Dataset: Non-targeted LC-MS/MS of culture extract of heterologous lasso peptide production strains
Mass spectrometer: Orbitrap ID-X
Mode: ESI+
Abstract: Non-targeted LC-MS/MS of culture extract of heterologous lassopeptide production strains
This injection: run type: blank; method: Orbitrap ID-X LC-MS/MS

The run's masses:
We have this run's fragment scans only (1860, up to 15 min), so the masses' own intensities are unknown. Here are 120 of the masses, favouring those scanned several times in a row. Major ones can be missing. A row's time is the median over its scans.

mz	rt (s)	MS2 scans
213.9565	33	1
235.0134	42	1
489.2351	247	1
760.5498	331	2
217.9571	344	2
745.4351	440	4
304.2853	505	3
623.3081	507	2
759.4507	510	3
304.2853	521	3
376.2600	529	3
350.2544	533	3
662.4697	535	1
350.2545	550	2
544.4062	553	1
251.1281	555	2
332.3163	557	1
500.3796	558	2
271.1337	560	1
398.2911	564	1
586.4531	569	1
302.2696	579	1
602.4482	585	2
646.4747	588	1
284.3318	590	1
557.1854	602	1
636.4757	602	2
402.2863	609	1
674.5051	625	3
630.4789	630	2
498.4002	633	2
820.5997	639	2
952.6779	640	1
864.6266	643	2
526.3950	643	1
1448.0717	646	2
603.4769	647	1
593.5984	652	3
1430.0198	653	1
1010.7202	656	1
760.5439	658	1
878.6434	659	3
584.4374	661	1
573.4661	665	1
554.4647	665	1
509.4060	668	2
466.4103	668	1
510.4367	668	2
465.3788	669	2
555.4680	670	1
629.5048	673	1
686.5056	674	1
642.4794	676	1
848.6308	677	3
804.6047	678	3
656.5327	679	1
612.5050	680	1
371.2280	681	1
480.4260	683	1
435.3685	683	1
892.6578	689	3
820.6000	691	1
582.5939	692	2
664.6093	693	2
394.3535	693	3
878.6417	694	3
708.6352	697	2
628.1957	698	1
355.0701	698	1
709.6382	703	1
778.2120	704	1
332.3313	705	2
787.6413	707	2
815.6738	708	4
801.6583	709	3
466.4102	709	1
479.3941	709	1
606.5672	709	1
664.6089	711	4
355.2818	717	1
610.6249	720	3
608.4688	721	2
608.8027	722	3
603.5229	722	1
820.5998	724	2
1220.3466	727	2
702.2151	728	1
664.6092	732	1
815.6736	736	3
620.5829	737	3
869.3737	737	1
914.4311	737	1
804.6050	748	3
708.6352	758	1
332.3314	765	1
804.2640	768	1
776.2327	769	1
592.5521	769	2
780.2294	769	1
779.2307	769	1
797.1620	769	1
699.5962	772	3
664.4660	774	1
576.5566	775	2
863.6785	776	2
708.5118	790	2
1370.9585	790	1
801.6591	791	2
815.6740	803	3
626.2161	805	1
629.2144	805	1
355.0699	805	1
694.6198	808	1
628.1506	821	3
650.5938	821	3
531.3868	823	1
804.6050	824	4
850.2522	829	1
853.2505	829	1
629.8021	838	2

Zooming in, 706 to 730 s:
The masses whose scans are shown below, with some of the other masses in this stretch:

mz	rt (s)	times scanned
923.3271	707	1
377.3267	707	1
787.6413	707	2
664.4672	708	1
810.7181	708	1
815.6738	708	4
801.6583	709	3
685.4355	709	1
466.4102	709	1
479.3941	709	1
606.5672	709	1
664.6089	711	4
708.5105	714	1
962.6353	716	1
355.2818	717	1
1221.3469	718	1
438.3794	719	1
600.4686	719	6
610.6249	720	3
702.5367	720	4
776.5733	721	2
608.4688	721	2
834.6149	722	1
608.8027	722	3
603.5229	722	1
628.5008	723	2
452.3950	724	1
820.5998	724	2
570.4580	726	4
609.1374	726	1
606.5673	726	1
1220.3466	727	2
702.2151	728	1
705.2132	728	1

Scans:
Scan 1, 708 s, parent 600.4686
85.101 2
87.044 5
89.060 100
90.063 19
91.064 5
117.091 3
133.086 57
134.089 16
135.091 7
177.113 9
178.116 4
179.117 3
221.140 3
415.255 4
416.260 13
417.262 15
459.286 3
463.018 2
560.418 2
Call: Likely Polidocanol, CCCCCCCCCCCCOCCOCCOCCOCCOCCOCCOCCOCCOCCO or a close isomer (C30H62O10, [M+NH4]+). Estimated probability 0.83. Likely class: Organooxygen compounds.
Fragment ions:
415.255 C18H39O10+
89.060 C4H9O2+
87.044 C4H7O2+

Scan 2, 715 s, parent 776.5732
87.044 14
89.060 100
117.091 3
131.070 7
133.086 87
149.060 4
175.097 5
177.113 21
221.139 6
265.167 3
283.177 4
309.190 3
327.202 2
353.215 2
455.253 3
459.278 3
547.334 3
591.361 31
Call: Ion formula probably C38H82NO14+. Estimated probability 0.50. Likely class: Organooxygen compounds.
Structure candidates for C38H78O14 [M+NH4]+, most likely first:
CCCCCCCCCCCCOCCOCCOCCOCCOCCOCCOCCOCCOCCOCCOCCOCCOCCO 42%
something else 58%
Fragment ions:
221.139 C10H21O5+
175.097 C8H15O4+
131.070 C6H11O3+
89.060 C4H9O2+
87.044 C4H7O2+

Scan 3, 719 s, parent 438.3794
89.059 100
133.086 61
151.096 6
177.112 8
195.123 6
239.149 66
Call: Ion C23H52NO6+, likely [M+NH4]+ of C23H48O6; structure open. Estimated probability 0.90. Likely class: Organooxygen compounds.
Structure candidates for C23H48O6 [M+NH4]+, most likely first:
2-[2-[2-[2-(2-tridecoxyethoxy)ethoxy]ethoxy]ethoxy]ethanol, CCCCCCCCCCCCCOCCOCCOCCOCCOCCO 13%
CCCCCCCCCCCC(C)OCCOCCOCCOCCOCCO (in silico) 8%
CCCCCCCC(CCCCC)OCCOCCOCCOCCOCCO 3%
something else 76%
Fragment ions:
239.149 C10H23O6+
195.123 C8H19O5+
151.096 C6H15O4+

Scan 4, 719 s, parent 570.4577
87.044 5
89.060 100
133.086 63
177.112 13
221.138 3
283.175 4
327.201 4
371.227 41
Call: Ion C29H64NO9+, likely [M+NH4]+ of C29H60O9; structure open. Estimated probability 0.96. Likely class: Organooxygen compounds.
Structure candidates for C29H60O9 [M+NH4]+, most likely first:
CCCCCCCCCCCC(C)OCCOCCOCCOCCOCCOCCOCCOCCO 26%
CCCCCCCCCCCCCOCCOCCOCCOCCOCCOCCOCCOCCO 14%
CCCCCCCCCCC(CC)OCCOCCOCCOCCOCCOCCOCCOCCO (in silico) 4%
CCCCCCC(CCCCCC)OCCOCCOCCOCCOCCOCCOCCOCCO (in silico) 3%
something else 53%
Fragment ions:
371.227 C16H35O9+
327.201 C14H31O8+
89.060 C4H9O2+
87.044 C4H7O2+

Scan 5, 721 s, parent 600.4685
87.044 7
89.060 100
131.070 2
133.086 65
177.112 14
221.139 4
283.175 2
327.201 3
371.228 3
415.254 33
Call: Likely Polidocanol, CCCCCCCCCCCCOCCOCCOCCOCCOCCOCCOCCOCCOCCO or a close isomer (C30H62O10, [M+NH4]+). Estimated probability 0.86. Likely class: Organooxygen compounds.
Fragment ions:
415.254 C18H39O10+
89.060 C4H9O2+
87.044 C4H7O2+

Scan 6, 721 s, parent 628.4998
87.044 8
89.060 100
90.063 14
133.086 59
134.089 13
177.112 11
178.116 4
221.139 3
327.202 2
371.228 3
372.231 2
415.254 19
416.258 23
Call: Ion C32H70NO10+, likely [M+NH4]+ of C32H66O10; structure open. Estimated probability 0.80.
Structure candidates for C32H66O10 [M+NH4]+, most likely first:
CCCCCCCCCCCCCCOCCOCCOCCOCCOCCOCCOCCOCCOCCO 29%
CCCCCCCCCCCCC(C)OCCOCCOCCOCCOCCOCCOCCOCCOCCO (in silico) 4%
something else 67%
Fragment ions:
415.254 C18H39O10+
89.060 C4H9O2+
87.044 C4H7O2+

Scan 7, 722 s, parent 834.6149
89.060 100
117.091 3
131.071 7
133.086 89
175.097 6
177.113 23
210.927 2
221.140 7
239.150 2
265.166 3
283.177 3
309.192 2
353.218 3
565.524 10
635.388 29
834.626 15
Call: Ion C41H88NO15+, likely [M+NH4]+ of C41H84O15; structure open. Estimated probability 0.75. Likely class: Organooxygen compounds. A better scan would help confirm this.
Structure candidates for C41H84O15 [M+NH4]+, most likely first:
CCCCCCCCCCCCCOCCOCCOCCOCCOCCOCCOCCOCCOCCOCCOCCOCCOCCOCCO 35%
CC(C)CCCCCCCCCCOCCOCCOCCOCCOCCOCCOCCOCCOCCOCCOCCOCCOCCOCCO 3%
something else 62%
Fragment ions:
131.071 C6H11O3+
89.060 C4H9O2+

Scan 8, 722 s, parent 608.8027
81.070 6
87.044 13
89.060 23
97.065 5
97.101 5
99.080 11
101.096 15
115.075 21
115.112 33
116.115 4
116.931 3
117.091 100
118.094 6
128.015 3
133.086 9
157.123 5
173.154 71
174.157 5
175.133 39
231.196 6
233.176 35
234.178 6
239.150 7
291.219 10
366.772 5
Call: Low-mass fragments fit 157.123 C9H17O2+, 117.091 C6H13O2+, 115.112 C7H15O+, 115.075 C6H11O2+, 101.096 C6H13O+, 99.080 C6H11O+, 97.101 C7H13+, 97.065 C6H9O+, 89.060 C4H9O2+, 87.044 C4H7O2+, 81.070 C6H9+. Possible markers: 89.060 (polyethylene glycol unit). No formula scored well. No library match.

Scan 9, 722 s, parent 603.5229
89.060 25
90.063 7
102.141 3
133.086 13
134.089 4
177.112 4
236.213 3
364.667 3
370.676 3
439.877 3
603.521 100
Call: Ion formula C36H72KN2O2+; adduct and structure open. Another ion of the same compound would help confirm this.

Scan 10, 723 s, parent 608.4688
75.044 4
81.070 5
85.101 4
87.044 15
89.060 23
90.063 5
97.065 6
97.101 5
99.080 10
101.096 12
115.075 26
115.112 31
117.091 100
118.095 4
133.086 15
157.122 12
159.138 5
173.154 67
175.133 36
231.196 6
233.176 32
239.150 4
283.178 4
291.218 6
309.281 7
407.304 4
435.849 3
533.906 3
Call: Low-mass fragments fit 173.154 C10H21O2+, 157.122 C9H17O2+, 117.091 C6H13O2+, 115.112 C7H15O+, 115.075 C6H11O2+, 101.096 C6H13O+, 99.080 C6H11O+, 97.101 C7H13+, 97.065 C6H9O+, 89.060 C4H9O2+, 87.044 C4H7O2+. Possible markers: 89.060 (polyethylene glycol unit). No formula scored well. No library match.

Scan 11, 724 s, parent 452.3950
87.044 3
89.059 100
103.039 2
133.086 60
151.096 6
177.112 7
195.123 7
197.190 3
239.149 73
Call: Likely CCCCCCCCCCCCCCOCCOCCOCCOCCOCCO or a close isomer (C24H50O6, [M+NH4]+). Estimated probability 0.75. Likely class: Organooxygen compounds.
Fragment ions:
239.149 C10H23O6+
195.123 C8H19O5+
151.096 C6H15O4+

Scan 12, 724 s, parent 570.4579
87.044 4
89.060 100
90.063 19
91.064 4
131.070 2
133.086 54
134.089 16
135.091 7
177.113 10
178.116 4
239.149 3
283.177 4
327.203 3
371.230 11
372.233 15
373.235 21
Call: Ion formula probably C29H64NO9+. This spectrum alone may not be enough to confirm it. Estimated probability 0.66.
Fragment ions:
89.060 C4H9O2+
87.044 C4H7O2+

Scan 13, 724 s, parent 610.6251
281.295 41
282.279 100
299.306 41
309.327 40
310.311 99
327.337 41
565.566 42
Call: Ion formula probably C38H80N3O2+. Another ion of the same compound would help confirm this. Estimated probability 0.62.
Fragment ions:
565.566 C36H73N2O2+ loss of C2H7N
327.337 C20H43N2O+
310.311 C20H40NO+
309.327 C20H41N2+
299.306 C18H39N2O+
282.279 C18H36NO+
281.295 C18H37N2+

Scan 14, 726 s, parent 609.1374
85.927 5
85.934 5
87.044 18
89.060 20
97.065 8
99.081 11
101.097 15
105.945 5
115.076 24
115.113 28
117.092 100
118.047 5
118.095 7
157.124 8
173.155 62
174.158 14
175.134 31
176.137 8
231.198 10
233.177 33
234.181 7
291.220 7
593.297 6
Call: Low-mass fragments fit 101.097 C6H13O+, 99.081 C6H11O+, 97.065 C6H9O+, 87.044 C4H7O2+. No formula scored well. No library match.

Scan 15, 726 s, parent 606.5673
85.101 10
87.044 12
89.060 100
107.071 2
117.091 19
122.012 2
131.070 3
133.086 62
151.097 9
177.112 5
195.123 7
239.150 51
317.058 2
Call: Ion formula probably C35H76NO6+. Estimated probability 0.67.
Structure candidates for C35H72O6 [M+NH4]+, most likely first:
CCCCCCCCCCCCCCCCCCCCCCCCCOCCOCCOCCOCCOCCO (in silico) 17%
something else 83%
Fragment ions:
195.123 C8H19O5+
151.097 C6H15O4+
117.091 C6H13O2+
87.044 C4H7O2+
85.101 C6H13+

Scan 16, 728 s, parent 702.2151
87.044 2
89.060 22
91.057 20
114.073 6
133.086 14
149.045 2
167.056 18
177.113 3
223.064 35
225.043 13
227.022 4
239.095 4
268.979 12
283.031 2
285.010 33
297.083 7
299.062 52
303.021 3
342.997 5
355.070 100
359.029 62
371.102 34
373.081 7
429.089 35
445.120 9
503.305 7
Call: Reads as siloxane background ion. Estimated probability 0.95.

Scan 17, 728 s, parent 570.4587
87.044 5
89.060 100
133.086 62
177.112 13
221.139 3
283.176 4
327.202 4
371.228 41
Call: Ion C29H64NO9+, likely [M+NH4]+ of C29H60O9; structure open. Estimated probability 0.96.
Structure candidates for C29H60O9 [M+NH4]+, most likely first:
CCCCCCCCCCCC(C)OCCOCCOCCOCCOCCOCCOCCOCCO 26%
CCCCCCCCCCCCCOCCOCCOCCOCCOCCOCCOCCOCCO 14%
CCCCCCCCCCC(CC)OCCOCCOCCOCCOCCOCCOCCOCCO (in silico) 4%
CCCCCCC(CCCCCC)OCCOCCOCCOCCOCCOCCOCCOCCO (in silico) 3%
something else 53%
Fragment ions:
371.228 C16H35O9+
283.176 C12H27O7+
89.060 C4H9O2+
87.044 C4H7O2+

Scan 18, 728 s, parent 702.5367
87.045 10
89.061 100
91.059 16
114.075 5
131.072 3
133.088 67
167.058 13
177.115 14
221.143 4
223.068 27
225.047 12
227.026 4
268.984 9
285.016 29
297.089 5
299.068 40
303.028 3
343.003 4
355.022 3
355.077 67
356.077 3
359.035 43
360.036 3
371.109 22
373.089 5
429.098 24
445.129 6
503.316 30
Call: Ion formula C35H76NO12+; adduct and structure open. A better scan would help confirm this.

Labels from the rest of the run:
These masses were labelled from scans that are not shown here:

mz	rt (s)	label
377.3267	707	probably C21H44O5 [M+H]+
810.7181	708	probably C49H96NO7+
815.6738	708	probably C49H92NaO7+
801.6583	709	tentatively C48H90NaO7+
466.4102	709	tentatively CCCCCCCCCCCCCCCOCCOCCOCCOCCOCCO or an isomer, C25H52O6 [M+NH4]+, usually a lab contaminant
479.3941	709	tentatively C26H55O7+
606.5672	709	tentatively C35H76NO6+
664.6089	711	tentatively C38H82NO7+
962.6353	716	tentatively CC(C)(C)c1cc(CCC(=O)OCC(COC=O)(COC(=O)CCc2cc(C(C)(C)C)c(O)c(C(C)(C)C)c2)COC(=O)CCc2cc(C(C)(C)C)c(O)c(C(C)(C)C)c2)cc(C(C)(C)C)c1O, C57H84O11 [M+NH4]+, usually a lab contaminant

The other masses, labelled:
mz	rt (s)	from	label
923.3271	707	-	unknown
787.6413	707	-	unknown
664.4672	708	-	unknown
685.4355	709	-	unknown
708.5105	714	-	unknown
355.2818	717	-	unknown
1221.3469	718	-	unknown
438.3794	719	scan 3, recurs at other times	probably C23H48O6 [M+NH4]+ (perhaps background, or a peak's tail)
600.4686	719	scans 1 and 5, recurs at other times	likely Polidocanol or an isomer, C30H62O10 [M+NH4]+, usually a lab contaminant (perhaps background, or a peak's tail)
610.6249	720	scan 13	tentatively C38H80N3O2+
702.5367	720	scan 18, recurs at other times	probably C35H76NO12+ (perhaps background, or a peak's tail)
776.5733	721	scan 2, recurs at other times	tentatively C38H82NO14+ (perhaps background, or a peak's tail)
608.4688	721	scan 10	unknown
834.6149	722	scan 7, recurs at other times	probably C41H84O15 [M+NH4]+ (perhaps background, or a peak's tail)
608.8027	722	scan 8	unknown
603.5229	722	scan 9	probably C36H72KN2O2+
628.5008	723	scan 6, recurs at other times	probably C32H66O10 [M+NH4]+ (perhaps background, or a peak's tail)
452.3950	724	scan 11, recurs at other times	likely CCCCCCCCCCCCCCOCCOCCOCCOCCOCCO or an isomer, C24H50O6 [M+NH4]+, usually a lab contaminant (perhaps background, or a peak's tail)
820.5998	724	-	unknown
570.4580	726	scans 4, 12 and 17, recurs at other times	probably C29H60O9 [M+NH4]+ (perhaps background, or a peak's tail)
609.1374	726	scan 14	unknown
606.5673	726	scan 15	tentatively C35H76NO6+
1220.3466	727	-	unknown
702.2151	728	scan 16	probably a siloxane background ion
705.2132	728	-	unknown